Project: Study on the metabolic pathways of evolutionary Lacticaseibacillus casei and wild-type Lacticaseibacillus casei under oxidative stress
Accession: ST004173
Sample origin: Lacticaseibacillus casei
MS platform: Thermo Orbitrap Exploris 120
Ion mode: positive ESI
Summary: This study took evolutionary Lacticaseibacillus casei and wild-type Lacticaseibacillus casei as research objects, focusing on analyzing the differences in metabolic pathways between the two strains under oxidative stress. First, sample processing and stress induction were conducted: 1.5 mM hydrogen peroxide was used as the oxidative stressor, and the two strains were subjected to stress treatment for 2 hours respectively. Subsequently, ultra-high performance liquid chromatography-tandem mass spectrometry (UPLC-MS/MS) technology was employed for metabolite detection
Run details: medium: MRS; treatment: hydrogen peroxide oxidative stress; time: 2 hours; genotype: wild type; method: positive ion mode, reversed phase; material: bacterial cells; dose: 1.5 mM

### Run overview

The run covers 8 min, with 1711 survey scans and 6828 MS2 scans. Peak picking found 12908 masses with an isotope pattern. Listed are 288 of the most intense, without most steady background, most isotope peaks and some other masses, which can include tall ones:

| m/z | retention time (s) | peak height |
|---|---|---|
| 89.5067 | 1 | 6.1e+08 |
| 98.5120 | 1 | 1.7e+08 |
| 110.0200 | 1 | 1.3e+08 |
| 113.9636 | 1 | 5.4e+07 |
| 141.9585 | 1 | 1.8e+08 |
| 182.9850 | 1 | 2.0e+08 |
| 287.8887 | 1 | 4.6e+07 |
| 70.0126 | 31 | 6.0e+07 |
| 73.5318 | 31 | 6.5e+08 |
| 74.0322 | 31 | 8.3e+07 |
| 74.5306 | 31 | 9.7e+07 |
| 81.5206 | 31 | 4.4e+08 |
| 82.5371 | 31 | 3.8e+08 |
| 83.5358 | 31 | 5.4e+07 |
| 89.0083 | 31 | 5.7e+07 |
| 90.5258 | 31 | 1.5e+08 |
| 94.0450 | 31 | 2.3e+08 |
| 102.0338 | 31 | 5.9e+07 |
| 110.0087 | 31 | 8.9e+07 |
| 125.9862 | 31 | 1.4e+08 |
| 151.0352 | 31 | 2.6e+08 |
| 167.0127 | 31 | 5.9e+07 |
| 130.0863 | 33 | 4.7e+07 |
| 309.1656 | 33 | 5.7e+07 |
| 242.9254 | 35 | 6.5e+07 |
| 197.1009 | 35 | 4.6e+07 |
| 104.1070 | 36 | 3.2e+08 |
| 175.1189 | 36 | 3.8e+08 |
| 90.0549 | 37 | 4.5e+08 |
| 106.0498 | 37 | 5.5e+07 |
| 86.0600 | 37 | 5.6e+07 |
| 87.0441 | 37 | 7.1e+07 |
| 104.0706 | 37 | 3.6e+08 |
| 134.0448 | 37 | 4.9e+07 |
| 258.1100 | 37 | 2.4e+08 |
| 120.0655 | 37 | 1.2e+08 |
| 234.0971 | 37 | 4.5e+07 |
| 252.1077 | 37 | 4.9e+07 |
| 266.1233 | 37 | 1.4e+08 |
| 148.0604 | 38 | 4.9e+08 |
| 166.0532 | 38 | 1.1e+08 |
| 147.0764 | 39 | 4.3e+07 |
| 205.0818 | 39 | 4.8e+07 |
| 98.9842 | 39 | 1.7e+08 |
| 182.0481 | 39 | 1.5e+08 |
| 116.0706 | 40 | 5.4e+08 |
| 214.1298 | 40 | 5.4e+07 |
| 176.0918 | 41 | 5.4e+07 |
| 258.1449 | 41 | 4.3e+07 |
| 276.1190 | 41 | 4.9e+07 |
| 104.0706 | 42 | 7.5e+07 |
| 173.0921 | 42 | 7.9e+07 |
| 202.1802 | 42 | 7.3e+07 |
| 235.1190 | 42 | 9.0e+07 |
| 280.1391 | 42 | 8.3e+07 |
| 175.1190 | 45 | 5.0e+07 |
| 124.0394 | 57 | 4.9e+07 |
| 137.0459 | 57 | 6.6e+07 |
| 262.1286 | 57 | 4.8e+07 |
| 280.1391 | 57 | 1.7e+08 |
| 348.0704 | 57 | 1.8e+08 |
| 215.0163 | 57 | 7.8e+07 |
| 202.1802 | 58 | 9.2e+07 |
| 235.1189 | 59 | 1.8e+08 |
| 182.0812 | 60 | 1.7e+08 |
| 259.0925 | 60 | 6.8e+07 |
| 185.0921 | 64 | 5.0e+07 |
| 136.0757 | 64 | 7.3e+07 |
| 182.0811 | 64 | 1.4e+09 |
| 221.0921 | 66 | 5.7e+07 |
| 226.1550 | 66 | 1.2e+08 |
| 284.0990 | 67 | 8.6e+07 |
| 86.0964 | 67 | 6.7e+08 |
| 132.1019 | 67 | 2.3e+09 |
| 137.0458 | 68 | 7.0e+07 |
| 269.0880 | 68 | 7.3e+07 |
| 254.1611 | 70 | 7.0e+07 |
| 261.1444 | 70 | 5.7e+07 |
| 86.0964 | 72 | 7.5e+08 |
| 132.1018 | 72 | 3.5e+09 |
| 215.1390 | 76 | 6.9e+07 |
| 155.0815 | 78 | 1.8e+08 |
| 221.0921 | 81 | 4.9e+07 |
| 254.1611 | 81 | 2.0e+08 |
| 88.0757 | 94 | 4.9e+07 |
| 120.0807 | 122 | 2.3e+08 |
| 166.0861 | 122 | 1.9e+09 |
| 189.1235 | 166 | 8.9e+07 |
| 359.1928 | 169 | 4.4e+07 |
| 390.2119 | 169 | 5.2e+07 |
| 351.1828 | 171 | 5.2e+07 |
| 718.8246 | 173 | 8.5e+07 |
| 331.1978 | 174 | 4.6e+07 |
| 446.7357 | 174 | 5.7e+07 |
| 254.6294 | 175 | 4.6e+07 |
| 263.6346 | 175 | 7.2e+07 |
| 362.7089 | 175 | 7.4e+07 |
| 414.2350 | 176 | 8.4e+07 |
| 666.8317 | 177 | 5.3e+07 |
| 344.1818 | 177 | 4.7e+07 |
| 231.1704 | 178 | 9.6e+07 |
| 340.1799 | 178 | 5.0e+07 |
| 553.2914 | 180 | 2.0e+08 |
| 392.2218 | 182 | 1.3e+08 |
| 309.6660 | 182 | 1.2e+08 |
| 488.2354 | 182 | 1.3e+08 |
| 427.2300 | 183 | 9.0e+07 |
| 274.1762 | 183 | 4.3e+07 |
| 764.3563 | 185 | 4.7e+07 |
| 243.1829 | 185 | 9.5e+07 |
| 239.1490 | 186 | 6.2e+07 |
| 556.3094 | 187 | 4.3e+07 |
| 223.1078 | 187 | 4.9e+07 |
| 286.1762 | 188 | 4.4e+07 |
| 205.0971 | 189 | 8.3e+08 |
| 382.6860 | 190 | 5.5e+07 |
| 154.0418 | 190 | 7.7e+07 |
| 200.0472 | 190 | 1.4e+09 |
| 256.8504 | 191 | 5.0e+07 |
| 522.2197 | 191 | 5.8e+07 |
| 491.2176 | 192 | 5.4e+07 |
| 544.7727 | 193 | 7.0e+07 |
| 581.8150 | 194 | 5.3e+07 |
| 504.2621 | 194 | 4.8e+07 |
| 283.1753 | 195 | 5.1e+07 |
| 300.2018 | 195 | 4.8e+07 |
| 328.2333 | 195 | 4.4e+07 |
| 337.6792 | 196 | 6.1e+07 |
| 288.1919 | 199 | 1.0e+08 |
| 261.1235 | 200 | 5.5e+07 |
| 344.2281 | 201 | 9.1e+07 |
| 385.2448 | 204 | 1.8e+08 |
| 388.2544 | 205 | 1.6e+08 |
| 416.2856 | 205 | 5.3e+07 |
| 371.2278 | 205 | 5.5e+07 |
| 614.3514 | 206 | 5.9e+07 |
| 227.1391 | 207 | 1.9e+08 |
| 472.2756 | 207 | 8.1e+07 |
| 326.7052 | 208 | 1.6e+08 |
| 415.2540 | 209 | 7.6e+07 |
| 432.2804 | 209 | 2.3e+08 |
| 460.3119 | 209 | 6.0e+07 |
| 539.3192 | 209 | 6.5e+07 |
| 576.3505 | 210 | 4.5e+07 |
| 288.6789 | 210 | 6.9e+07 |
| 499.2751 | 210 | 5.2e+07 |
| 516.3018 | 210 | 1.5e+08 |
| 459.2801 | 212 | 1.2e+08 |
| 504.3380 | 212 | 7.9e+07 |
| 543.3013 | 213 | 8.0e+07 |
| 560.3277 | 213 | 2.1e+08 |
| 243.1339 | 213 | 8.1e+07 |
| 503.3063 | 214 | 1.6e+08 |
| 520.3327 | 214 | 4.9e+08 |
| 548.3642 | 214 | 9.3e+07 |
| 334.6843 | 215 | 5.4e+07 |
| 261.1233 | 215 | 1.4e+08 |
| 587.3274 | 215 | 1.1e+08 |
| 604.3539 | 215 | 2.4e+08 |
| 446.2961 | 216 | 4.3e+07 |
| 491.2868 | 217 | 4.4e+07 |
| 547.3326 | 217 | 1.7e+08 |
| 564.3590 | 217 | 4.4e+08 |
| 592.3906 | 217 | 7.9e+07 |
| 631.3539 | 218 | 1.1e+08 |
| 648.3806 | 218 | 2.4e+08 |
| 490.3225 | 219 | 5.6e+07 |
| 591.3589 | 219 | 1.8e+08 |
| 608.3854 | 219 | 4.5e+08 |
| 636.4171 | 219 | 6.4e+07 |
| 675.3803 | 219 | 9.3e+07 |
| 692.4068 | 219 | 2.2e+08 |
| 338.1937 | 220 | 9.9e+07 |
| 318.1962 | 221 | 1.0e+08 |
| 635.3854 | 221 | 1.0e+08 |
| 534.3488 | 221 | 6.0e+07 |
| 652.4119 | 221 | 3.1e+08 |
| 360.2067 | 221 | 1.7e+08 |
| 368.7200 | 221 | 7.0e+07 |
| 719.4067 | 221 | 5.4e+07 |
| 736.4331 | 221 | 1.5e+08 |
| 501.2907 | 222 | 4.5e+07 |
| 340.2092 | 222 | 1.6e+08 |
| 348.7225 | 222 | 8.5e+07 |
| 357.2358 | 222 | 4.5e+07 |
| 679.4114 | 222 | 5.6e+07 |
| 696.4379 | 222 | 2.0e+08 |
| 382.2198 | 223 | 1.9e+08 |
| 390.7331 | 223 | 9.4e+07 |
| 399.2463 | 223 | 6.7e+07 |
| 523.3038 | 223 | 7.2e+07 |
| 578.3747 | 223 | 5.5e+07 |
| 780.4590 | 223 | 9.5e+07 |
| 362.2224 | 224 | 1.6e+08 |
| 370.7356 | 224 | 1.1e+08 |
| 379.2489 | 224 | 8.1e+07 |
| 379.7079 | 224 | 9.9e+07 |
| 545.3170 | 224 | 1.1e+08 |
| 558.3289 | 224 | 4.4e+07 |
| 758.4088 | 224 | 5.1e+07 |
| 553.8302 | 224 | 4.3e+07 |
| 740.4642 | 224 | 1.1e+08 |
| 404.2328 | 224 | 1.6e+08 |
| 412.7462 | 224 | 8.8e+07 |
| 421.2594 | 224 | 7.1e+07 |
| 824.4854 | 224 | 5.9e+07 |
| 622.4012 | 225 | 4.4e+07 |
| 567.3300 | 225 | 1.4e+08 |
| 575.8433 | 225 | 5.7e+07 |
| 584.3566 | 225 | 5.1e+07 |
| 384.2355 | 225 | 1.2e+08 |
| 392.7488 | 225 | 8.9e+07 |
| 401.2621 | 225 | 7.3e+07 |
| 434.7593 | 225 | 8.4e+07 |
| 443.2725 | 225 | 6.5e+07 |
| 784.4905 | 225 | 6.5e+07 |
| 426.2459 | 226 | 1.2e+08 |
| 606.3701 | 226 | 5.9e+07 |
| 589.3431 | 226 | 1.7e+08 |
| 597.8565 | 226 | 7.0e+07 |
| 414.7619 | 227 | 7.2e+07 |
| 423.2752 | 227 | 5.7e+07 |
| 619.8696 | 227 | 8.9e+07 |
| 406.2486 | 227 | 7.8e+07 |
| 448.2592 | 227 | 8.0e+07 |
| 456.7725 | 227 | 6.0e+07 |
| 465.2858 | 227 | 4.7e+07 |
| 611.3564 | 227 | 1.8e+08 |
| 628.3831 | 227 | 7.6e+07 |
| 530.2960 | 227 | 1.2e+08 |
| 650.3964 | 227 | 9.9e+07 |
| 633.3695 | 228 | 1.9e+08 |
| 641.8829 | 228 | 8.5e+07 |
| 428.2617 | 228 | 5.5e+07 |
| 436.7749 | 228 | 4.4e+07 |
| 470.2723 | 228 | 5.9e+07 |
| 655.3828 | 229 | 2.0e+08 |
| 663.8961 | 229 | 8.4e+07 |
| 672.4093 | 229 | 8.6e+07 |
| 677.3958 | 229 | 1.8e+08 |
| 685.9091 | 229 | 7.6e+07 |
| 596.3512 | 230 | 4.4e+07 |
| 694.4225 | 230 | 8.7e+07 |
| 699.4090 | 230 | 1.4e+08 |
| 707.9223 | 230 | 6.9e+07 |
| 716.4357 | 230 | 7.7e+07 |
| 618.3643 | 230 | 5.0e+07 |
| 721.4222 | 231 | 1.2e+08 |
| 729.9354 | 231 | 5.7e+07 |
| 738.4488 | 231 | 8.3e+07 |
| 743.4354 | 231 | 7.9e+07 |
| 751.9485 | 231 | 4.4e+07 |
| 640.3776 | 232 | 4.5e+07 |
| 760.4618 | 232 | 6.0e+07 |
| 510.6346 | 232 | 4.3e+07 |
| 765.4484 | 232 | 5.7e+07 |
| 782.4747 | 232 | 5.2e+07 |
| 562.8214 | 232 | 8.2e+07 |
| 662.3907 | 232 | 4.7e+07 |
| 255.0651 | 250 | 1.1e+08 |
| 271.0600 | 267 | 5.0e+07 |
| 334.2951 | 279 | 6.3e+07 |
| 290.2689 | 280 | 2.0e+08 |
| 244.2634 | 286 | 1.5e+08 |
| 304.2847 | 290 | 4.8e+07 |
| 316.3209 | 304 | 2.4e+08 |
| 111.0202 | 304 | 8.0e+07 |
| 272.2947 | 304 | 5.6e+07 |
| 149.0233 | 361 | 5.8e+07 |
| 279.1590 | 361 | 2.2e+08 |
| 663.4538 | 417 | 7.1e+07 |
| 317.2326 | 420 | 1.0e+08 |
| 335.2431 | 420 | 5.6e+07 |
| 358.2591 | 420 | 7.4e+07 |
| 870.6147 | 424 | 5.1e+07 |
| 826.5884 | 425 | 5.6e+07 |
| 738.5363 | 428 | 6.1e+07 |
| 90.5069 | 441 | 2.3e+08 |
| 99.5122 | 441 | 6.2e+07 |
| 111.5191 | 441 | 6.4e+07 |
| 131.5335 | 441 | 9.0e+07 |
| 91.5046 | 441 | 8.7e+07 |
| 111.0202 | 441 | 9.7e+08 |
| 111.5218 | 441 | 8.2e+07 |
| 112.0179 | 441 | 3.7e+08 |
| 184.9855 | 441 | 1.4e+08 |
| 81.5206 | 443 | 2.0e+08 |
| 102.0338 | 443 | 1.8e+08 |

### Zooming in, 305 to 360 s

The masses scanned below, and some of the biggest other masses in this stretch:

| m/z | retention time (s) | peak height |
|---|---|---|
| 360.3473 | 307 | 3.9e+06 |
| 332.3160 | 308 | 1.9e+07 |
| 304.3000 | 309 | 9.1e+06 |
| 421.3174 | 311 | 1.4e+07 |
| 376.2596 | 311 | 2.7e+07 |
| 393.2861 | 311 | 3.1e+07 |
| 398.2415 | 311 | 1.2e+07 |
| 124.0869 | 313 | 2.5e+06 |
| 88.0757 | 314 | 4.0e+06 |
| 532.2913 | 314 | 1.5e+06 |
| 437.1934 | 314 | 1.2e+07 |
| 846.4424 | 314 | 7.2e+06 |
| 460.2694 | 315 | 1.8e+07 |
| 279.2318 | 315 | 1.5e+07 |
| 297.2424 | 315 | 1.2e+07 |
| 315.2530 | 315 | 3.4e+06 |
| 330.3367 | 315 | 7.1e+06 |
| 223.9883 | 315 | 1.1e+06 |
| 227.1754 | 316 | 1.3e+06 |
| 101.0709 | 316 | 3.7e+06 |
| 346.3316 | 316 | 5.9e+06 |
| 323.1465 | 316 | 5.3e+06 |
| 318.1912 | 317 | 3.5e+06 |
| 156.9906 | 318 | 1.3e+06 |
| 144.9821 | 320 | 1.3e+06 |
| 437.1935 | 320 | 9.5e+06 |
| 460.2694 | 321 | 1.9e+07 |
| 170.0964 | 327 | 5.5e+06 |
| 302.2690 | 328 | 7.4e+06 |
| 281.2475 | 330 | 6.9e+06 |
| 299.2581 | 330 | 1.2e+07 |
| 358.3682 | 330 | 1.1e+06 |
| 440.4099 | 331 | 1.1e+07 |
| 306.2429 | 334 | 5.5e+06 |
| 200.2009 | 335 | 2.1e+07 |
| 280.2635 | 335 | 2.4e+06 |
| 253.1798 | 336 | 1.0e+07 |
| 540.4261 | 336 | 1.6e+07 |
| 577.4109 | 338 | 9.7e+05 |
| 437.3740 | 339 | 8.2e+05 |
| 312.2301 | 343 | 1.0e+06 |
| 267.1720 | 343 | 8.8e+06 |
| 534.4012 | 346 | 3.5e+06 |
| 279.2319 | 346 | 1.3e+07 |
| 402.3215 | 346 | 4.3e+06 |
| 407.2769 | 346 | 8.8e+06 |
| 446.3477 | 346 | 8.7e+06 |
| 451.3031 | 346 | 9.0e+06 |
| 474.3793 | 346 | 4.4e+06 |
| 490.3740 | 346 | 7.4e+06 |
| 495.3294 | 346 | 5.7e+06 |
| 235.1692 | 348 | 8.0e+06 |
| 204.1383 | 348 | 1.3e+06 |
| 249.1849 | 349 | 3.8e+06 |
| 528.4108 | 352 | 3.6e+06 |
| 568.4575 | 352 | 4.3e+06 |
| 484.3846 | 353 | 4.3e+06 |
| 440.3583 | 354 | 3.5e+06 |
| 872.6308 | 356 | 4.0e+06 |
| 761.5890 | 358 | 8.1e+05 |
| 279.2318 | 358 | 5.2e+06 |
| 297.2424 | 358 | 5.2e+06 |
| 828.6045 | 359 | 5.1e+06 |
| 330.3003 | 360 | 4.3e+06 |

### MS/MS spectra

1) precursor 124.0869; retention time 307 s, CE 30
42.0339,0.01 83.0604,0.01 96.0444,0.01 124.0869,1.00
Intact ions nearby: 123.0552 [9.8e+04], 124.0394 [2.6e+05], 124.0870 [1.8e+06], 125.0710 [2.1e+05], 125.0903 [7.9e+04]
Composition C6H10N3+; not identified further.
Peaks: 124.0869 = precursor; 83.0604 = C4H7N2+; 42.0339 = C2H4N+

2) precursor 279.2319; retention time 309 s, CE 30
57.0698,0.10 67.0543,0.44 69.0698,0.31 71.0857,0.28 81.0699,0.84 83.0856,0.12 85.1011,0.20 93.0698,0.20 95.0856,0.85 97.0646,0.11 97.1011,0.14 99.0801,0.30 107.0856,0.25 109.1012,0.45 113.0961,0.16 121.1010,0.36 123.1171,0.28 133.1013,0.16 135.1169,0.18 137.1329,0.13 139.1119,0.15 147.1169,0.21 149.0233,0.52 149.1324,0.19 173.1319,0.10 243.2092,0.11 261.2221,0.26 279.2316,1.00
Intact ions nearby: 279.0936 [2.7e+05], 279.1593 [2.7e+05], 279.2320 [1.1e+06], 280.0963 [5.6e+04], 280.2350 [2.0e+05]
Composition C18H31O2+; not identified further. May be an in-source fragment.
Peaks: 279.2316 = precursor; 261.2221 = C18H29O+; 149.1324 = C11H17+; 147.1169 = C11H15+; 139.1119 = C9H15O+; 137.1329 = C10H17+; 135.1169 = C10H15+; 133.1013 = C10H13+; 123.1171 = C9H15+; 121.1010 = C9H13+; 113.0961 = C7H13O+; 109.1012 = C8H13+; 107.0856 = C8H11+; 99.0801 = C6H11O+; 97.1011 = C7H13+; 97.0646 = C6H9O+; 95.0856 = C7H11+; 93.0698 = C7H9+; 85.1011 = C6H13+; 83.0856 = C6H11+; 81.0699 = C6H9+; 71.0857 = C5H11+; 69.0698 = C5H9+; 67.0543 = C5H7+; 57.0698 = C4H9+

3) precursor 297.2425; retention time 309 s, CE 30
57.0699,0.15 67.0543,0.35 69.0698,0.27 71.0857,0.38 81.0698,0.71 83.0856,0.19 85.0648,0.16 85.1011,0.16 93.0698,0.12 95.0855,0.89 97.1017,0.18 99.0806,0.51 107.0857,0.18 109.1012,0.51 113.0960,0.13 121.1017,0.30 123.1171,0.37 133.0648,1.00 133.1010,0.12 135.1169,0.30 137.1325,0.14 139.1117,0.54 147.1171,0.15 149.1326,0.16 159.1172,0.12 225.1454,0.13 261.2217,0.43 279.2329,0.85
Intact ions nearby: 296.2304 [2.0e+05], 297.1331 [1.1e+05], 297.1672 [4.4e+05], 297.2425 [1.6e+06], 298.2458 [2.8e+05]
Composition C18H33O3+; not identified further.
Peaks: 261.2217 = C18H29O+; 159.1172 = C12H15+; 149.1326 = C11H17+; 147.1171 = C11H15+; 139.1117 = C9H15O+; 137.1325 = C10H17+; 135.1169 = C10H15+; 133.1010 = C10H13+; 133.0648 = C9H9O+; 123.1171 = C9H15+; 121.1017 = C9H13+; 113.0960 = C7H13O+; 109.1012 = C8H13+; 107.0857 = C8H11+; 99.0806 = C6H11O+; 97.1017 = C7H13+; 95.0855 = C7H11+; 93.0698 = C7H9+; 85.1011 = C6H13+; 85.0648 = C5H9O+; 83.0856 = C6H11+; 81.0698 = C6H9+; 71.0857 = C5H11+; 69.0698 = C5H9+; 67.0543 = C5H7+; 57.0699 = C4H9+

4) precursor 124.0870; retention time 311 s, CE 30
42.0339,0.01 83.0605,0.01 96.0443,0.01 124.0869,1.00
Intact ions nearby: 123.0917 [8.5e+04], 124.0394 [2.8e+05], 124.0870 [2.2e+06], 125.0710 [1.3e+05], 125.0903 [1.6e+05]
Composition C6H10N3+; not identified further.
Peaks: 124.0869 = precursor; 83.0605 = C4H7N2+; 42.0339 = C2H4N+

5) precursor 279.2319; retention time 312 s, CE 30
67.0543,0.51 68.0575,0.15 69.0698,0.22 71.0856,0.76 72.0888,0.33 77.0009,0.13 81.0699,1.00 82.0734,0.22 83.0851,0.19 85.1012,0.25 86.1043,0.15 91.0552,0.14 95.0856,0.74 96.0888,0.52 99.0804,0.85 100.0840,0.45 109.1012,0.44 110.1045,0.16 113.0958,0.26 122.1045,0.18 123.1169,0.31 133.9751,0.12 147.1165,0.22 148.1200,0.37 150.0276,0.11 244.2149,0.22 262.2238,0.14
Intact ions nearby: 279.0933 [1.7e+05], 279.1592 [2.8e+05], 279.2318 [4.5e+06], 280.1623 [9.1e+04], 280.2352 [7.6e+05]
Composition C18H31O2+; not identified further. May be an in-source fragment.
Peaks: 147.1165 = C11H15+; 123.1169 = C9H15+; 113.0958 = C7H13O+; 109.1012 = C8H13+; 99.0804 = C6H11O+; 95.0856 = C7H11+; 85.1012 = C6H13+; 83.0851 = C6H11+; 81.0699 = C6H9+; 71.0856 = C5H11+; 69.0698 = C5H9+; 67.0543 = C5H7+

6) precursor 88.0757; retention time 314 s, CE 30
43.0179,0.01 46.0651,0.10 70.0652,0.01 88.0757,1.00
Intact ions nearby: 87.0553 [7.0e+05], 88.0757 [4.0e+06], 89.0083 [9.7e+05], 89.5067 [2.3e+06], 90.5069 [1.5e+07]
Composition C4H10NO+; not identified further. May be an in-source fragment.
Peaks: 88.0757 = precursor; 70.0652 = C4H8N+; 46.0651 = C2H8N+; 43.0179 = C2H3O+

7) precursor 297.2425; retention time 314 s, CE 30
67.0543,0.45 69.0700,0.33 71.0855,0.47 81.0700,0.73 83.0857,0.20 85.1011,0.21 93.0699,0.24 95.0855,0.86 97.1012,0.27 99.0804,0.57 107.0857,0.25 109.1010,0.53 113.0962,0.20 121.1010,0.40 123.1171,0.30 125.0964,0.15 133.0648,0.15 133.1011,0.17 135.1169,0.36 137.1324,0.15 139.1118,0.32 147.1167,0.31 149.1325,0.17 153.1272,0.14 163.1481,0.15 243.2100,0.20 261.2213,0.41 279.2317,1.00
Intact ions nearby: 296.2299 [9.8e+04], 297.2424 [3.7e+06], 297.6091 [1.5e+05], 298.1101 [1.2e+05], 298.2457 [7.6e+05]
Composition C18H33O3+; not identified further.
Peaks: 279.2317 = C18H31O2+; 261.2213 = C18H29O+; 243.2100 = C18H27+; 163.1481 = C12H19+; 153.1272 = C10H17O+; 149.1325 = C11H17+; 147.1167 = C11H15+; 139.1118 = C9H15O+; 137.1324 = C10H17+; 135.1169 = C10H15+; 133.1011 = C10H13+; 133.0648 = C9H9O+; 125.0964 = C8H13O+; 123.1171 = C9H15+; 121.1010 = C9H13+; 113.0962 = C7H13O+; 109.1010 = C8H13+; 107.0857 = C8H11+; 99.0804 = C6H11O+; 97.1012 = C7H13+; 95.0855 = C7H11+; 93.0699 = C7H9+; 85.1011 = C6H13+; 83.0857 = C6H11+; 81.0700 = C6H9+; 71.0855 = C5H11+; 69.0700 = C5H9+; 67.0543 = C5H7+

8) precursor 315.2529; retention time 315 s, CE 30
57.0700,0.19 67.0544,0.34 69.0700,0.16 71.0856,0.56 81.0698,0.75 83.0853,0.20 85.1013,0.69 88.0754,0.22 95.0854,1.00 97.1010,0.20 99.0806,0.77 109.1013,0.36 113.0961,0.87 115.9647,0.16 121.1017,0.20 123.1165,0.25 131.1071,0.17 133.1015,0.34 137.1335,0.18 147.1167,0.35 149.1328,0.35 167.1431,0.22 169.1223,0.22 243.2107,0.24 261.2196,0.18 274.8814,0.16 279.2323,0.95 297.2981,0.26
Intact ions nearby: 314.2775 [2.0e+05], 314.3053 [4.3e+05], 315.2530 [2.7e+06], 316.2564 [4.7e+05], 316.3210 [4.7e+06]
A weak lead: FA 18:1;O2, C18H34O4, [M+H]+.
Peaks: 279.2323 = C18H31O2+; 243.2107 = C18H27+; 169.1223 = C10H17O2+; 167.1431 = C11H19O+; 149.1328 = C11H17+; 147.1167 = C11H15+; 133.1015 = C10H13+; 131.1071 = C7H15O2+; 123.1165 = C9H15+; 121.1017 = C9H13+; 113.0961 = C7H13O+; 109.1013 = C8H13+; 99.0806 = C6H11O+; 97.1010 = C7H13+; 95.0854 = C7H11+; 85.1013 = C6H13+; 83.0853 = C6H11+; 81.0698 = C6H9+; 71.0856 = C5H11+; 69.0700 = C5H9+; 67.0544 = C5H7+; 57.0700 = C4H9+

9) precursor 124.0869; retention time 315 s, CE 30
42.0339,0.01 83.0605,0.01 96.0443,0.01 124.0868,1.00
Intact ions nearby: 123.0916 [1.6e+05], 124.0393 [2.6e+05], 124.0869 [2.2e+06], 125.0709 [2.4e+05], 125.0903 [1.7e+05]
Composition C6H10N3+; not identified further.
Peaks: 124.0868 = precursor; 83.0605 = C4H7N2+; 42.0339 = C2H4N+

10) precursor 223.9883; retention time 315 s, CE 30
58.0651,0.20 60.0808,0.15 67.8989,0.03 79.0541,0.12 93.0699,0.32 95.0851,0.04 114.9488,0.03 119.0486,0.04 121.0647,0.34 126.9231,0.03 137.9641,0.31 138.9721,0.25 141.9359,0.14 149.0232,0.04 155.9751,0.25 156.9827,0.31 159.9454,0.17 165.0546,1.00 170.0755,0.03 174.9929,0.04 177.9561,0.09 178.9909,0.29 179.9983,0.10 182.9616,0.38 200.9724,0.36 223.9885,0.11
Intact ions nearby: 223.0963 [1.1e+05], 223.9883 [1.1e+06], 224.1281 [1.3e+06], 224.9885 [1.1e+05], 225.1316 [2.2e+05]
Reads as iron adduct ion (FeC7H8N2O3+). This scan alone may not settle the call. The spectrum may be mixed.

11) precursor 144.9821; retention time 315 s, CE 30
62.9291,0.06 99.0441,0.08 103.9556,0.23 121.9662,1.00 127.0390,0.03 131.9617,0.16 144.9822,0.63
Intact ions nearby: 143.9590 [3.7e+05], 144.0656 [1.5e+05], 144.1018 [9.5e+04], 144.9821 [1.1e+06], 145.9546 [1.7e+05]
Likely inorganic or metal-containing ion.

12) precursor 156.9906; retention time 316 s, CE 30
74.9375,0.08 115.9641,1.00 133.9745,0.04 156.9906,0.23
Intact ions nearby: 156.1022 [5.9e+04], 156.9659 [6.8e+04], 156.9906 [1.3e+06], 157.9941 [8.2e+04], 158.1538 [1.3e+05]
Likely inorganic or metal-containing ion.

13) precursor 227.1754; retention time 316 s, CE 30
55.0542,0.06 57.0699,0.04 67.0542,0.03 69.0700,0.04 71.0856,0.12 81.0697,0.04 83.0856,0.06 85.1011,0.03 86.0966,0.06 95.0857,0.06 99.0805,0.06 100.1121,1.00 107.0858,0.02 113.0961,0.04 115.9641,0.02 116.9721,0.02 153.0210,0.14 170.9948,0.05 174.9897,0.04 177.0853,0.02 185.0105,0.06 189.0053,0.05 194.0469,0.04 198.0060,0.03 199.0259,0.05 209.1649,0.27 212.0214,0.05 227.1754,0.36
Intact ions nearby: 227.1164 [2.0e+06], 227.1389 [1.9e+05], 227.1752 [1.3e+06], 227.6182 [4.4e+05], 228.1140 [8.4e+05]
Composition C12H23N2O2+; not identified further.
Peaks: 227.1754 = precursor; 209.1649 = C12H21N2O+; 100.1121 = C6H14N+; 99.0805 = C6H11O+; 95.0857 = C7H11+; 86.0966 = C5H12N+; 83.0856 = C6H11+; 71.0856 = C5H11+; 57.0699 = C4H9+; 55.0542 = C4H7+

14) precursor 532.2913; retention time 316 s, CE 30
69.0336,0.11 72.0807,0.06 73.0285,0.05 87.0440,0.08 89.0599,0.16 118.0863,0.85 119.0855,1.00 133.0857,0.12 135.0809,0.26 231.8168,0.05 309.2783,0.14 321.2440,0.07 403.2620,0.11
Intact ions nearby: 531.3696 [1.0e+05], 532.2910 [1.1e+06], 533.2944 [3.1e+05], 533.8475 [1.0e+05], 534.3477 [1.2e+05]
Formula candidates: C29H42NO8+ 0.66. Assuming C29H42NO8+: assigned ions: 403.2620 C28H35O2+, 309.2783 C20H37O2+, 135.0809 C9H11O+, 119.0855 C9H11+, 87.0440 C4H7O2+, 73.0285 C3H5O2+, 69.0336 C4H5O+.

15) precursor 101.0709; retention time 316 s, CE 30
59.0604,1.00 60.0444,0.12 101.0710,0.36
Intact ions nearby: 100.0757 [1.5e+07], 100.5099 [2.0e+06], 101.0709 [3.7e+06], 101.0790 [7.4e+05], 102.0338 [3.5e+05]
Formula candidates: C4H9N2O+ 0.87. Top candidate: [M+H]+ of C4H8N2O. Assuming C4H9N2O+: peaks explained: 60.0444 C2H6NO+, 59.0604 C2H7N2+. Losses from the precursor: C2H2O to 59.0604.

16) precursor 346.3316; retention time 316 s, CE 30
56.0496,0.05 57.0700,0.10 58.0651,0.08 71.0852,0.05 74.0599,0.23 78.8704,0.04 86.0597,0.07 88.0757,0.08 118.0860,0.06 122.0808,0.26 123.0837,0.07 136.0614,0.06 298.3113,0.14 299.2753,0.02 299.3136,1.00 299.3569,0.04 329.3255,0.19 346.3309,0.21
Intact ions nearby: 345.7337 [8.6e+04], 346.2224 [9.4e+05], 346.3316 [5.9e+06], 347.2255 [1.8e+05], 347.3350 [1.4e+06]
Best ion formula, uncertain: C20H44NO3+. Some main peaks are unassigned, so the spectrum may be mixed.

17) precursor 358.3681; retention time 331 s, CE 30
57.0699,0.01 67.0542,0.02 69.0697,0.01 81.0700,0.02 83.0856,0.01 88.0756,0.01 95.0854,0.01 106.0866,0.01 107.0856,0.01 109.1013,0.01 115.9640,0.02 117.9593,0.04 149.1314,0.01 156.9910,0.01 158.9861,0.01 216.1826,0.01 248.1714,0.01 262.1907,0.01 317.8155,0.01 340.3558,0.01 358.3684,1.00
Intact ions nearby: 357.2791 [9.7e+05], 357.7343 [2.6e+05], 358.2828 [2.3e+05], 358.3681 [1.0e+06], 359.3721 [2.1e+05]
Best ion formula, uncertain: C22H48NO2+. The call may need more than this one scan. The spectrum may be mixed.

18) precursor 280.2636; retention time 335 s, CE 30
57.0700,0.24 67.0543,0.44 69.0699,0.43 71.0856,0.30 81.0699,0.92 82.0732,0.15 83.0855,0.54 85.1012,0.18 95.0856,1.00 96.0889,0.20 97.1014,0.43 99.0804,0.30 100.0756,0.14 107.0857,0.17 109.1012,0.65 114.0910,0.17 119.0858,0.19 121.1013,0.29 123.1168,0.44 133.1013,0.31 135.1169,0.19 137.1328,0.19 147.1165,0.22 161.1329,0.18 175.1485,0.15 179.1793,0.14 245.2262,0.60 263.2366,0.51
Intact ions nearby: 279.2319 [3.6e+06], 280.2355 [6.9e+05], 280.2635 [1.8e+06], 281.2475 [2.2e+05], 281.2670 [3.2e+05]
Composition C18H34NO+; not identified further. Likely class: Fatty Acyls.
Peaks: 263.2366 = C18H31O+; 245.2262 = C18H29+; 179.1793 = C13H23+; 147.1165 = C11H15+; 137.1328 = C10H17+; 135.1169 = C10H15+; 133.1013 = C10H13+; 123.1168 = C9H15+; 121.1013 = C9H13+; 119.0858 = C9H11+; 114.0910 = C6H12NO+; 109.1012 = C8H13+; 107.0857 = C8H11+; 100.0756 = C5H10NO+; 99.0804 = C6H11O+; 97.1014 = C7H13+; 95.0856 = C7H11+; 85.1012 = C6H13+; 83.0855 = C6H11+; 81.0699 = C6H9+; 71.0856 = C5H11+; 69.0699 = C5H9+; 67.0543 = C5H7+; 57.0700 = C4H9+

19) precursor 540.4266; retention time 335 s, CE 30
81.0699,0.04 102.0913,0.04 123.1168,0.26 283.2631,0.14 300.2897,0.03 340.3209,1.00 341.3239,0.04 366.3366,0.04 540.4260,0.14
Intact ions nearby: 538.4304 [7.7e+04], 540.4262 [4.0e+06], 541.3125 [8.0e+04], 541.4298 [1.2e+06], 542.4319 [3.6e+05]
Likely formula C31H57NO6 ([M+H]+, ion C31H58NO6+). Likely class: Fatty Acyls.
Peaks: 540.4260 = precursor; 366.3366 = C23H44NO2+; 340.3209 = C21H42NO2+; 283.2631 = C18H35O2+; 123.1168 = C9H15+; 102.0913 = C5H12NO+
Possible structures for C31H57NO6 [M+H]+ (probability): CCCCCCCCCCCCCCCC(=O)OCCN1C(C)(C)CC(OC(=O)CCC(=O)O)CC1(C)C (in silico): 23%; something else: 77%

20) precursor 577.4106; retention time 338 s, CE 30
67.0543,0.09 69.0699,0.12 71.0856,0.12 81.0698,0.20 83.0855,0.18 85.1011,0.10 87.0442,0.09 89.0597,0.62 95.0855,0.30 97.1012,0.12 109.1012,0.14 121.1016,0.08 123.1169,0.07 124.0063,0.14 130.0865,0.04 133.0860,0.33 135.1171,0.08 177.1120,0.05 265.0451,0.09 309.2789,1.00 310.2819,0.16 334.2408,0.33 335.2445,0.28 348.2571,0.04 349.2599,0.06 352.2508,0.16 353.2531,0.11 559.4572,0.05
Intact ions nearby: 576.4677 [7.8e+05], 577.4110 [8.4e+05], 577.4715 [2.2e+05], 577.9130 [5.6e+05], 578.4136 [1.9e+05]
Small ions: 135.1171 C10H15+, 133.0860 C6H13O3+, 123.1169 C9H15+, 121.1016 C9H13+, 109.1012 C8H13+, 97.1012 C7H13+, 95.0855 C7H11+, 89.0597 C4H9O2+, 87.0442 C4H7O2+, 85.1011 C6H13+, 83.0855 C6H11+, 81.0698 C6H9+, 71.0856 C5H11+, 69.0699 C5H9+, 67.0543 C5H7+. Possible markers: 133.0860 (polyethylene glycol unit), 89.0597 (polyethylene glycol unit). The spectrum may be mixed.

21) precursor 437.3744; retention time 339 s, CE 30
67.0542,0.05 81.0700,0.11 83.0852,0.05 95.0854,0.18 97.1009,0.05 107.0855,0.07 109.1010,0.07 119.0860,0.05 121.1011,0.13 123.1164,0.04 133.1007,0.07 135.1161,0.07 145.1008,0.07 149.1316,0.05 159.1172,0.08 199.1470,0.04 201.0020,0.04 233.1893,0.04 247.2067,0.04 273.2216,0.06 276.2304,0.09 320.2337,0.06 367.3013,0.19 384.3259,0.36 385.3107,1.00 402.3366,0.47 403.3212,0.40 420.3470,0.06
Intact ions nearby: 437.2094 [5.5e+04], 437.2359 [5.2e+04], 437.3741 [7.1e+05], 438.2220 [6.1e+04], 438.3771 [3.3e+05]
Formula candidates: C26H49N2O3+ 0.56. Top candidate: [M+H]+ of C26H48N2O3. Assuming C26H49N2O3+: peaks explained: 420.3470 C26H46NO3+, 402.3366 C26H44NO2+, 384.3259 C26H42NO+, 233.1893 C16H25O+, 159.1172 C12H15+, 149.1316 C11H17+, 145.1008 C11H13+, 135.1161 C10H15+, 133.1007 C10H13+, 123.1164 C9H15+, 121.1011 C9H13+, 119.0860 C9H11+, 109.1010 C8H13+, 107.0855 C8H11+, 97.1009 C7H13+, 95.0854 C7H11+, 83.0852 C6H11+, 81.0700 C6H9+, 67.0542 C5H7+. Losses from the precursor: H2O + NH3 to 402.3366.

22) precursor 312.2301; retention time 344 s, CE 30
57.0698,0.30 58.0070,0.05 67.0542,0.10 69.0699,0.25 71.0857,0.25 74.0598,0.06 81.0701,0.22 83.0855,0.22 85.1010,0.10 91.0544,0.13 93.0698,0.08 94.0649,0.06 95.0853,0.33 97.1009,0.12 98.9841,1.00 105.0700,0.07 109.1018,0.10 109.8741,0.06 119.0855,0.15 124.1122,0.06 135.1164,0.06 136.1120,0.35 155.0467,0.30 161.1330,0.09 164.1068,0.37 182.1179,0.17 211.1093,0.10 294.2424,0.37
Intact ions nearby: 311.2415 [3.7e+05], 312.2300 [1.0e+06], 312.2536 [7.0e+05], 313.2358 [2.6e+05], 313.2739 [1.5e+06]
Small ions: 164.1068 C10H14NO+, 136.1120 C9H14N+, 135.1164 C10H15+, 124.1122 C8H14N+, 119.0855 C9H11+, 105.0700 C8H9+, 97.1009 C7H13+, 95.0853 C7H11+, 94.0649 C6H8N+, 93.0698 C7H9+, 91.0544 C7H7+, 85.1010 C6H13+, 83.0855 C6H11+, 81.0701 C6H9+, 74.0598 C3H8NO+, 71.0857 C5H11+, 69.0699 C5H9+, 67.0542 C5H7+, 57.0698 C4H9+.

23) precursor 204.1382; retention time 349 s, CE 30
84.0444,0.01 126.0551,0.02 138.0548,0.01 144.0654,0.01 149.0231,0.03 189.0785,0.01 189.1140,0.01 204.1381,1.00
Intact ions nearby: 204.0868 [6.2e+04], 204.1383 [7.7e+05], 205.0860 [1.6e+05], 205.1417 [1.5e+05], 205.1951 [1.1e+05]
Small ions: 84.0444 C4H6NO+. Possible markers: 84.0444 (glutamate or glutamine fragment).

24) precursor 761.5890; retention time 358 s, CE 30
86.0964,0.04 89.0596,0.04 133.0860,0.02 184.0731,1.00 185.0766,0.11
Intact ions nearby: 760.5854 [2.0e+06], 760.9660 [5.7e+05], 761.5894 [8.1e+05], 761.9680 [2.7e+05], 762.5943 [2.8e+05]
Probably PC 34:1, C42H82NO8P, as [M+H]+. What was isolated is the M+1 isotope of that ion. The spectrum may be mixed.

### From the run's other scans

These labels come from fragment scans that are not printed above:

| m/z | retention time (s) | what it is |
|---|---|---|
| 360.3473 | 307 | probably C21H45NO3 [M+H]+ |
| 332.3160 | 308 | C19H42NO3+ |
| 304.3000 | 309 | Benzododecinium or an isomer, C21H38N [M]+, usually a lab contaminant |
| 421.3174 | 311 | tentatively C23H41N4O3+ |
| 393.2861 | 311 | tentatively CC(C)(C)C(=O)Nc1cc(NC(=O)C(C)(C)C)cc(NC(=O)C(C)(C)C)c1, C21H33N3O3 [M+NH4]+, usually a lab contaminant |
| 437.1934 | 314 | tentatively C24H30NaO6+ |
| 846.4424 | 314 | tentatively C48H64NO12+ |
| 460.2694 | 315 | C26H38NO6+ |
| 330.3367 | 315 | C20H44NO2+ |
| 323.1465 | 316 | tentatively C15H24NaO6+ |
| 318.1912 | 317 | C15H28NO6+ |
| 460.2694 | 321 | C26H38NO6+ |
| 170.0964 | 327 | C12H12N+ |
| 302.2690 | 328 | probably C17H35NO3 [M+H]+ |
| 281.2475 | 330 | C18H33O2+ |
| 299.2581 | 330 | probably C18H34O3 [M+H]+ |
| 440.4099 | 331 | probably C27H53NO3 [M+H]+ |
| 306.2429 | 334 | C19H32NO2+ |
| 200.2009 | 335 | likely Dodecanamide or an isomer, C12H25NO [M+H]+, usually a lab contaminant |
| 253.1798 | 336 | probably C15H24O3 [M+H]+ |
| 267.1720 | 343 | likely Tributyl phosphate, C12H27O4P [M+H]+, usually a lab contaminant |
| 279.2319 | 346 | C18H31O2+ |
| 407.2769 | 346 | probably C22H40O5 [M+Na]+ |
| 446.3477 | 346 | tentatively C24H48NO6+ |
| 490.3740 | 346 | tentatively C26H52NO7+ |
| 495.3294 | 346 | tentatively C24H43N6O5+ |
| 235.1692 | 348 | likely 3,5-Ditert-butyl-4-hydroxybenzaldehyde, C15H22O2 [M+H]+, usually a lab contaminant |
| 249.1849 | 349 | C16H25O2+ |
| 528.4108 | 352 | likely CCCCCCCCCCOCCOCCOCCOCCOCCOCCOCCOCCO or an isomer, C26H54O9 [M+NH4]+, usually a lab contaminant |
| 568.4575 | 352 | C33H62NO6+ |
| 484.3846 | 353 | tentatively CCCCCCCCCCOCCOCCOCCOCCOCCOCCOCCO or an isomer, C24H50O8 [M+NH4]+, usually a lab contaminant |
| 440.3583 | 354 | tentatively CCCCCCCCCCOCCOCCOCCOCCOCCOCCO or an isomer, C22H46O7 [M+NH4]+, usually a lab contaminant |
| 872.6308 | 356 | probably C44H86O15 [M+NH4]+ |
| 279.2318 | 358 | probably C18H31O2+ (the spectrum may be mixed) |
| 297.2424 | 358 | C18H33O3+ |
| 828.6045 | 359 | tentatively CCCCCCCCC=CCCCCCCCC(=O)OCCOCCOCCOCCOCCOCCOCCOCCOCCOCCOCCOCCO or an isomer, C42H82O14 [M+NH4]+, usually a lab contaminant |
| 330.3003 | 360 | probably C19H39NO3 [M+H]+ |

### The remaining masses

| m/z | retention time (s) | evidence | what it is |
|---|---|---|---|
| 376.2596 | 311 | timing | probably [M+H]+ of the molecule that gives 393.2861 (C21H33N3O3), usually a lab contaminant |
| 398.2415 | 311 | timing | probably [M+Na]+ of the molecule that gives 393.2861 (C21H33N3O3), usually a lab contaminant |
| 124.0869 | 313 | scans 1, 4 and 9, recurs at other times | C6H10N3+ (perhaps background, or a peak's tail) |
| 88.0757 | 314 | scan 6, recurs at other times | C4H10NO+ (perhaps background, or a peak's tail) |
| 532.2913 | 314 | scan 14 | unknown |
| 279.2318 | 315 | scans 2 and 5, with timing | probably [M+H-2H2O]+ of the molecule that gives 315.2530 (tentatively FA 18:1;O2) |
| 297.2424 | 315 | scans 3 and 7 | C18H33O3+ |
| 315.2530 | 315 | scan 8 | tentatively FA 18:1;O2, C18H34O4 [M+H]+ |
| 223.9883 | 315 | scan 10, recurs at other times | probably an iron adduct ion (perhaps background, or a peak's tail) |
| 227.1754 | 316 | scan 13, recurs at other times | C12H23N2O2+ (perhaps background, or a peak's tail) |
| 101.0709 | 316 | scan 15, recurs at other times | unknown (perhaps background, or a peak's tail) |
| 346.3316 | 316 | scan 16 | tentatively C20H44NO3+ (the spectrum may be mixed) |
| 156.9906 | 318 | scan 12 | probably an inorganic or metal-containing ion |
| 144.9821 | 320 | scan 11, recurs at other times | probably an inorganic or metal-containing ion (perhaps background, or a peak's tail) |
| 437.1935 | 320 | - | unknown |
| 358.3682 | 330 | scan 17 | tentatively C22H48NO2+ (the spectrum may be mixed) |
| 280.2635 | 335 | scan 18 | C18H34NO+ |
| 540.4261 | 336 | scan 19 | probably C31H57NO6 [M+H]+ |
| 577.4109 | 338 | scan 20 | unknown |
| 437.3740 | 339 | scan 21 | unknown |
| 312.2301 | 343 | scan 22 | unknown |
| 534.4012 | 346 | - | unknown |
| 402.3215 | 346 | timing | probably [M+NH4]+ of the molecule that gives 407.2769 (C22H40O5) |
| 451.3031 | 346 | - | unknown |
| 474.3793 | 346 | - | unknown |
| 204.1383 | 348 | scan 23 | unknown |
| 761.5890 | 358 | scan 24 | perhaps an isotope peak of C42H83NO8P+ |

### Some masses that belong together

- At 311 s, 3 masses probably come from one molecule, tentatively CC(C)(C)C(=O)Nc1cc(NC(=O)C(C)(C)C)cc(NC(=O)C(C)(C)C)c1 (C21H33N3O3), usually a lab contaminant: 393.2861 [M+NH4]+, 376.2596 [M+H]+ and 398.2415 [M+Na]+.
- At 315 s, 2 masses probably come from one molecule, tentatively FA 18:1;O2 (C18H34O4): 315.2530 [M+H]+ and 279.2318 [M+H-2H2O]+.
- At 346 s, 2 masses probably come from one molecule, C22H40O5: 407.2769 [M+Na]+ and 402.3215 [M+NH4]+.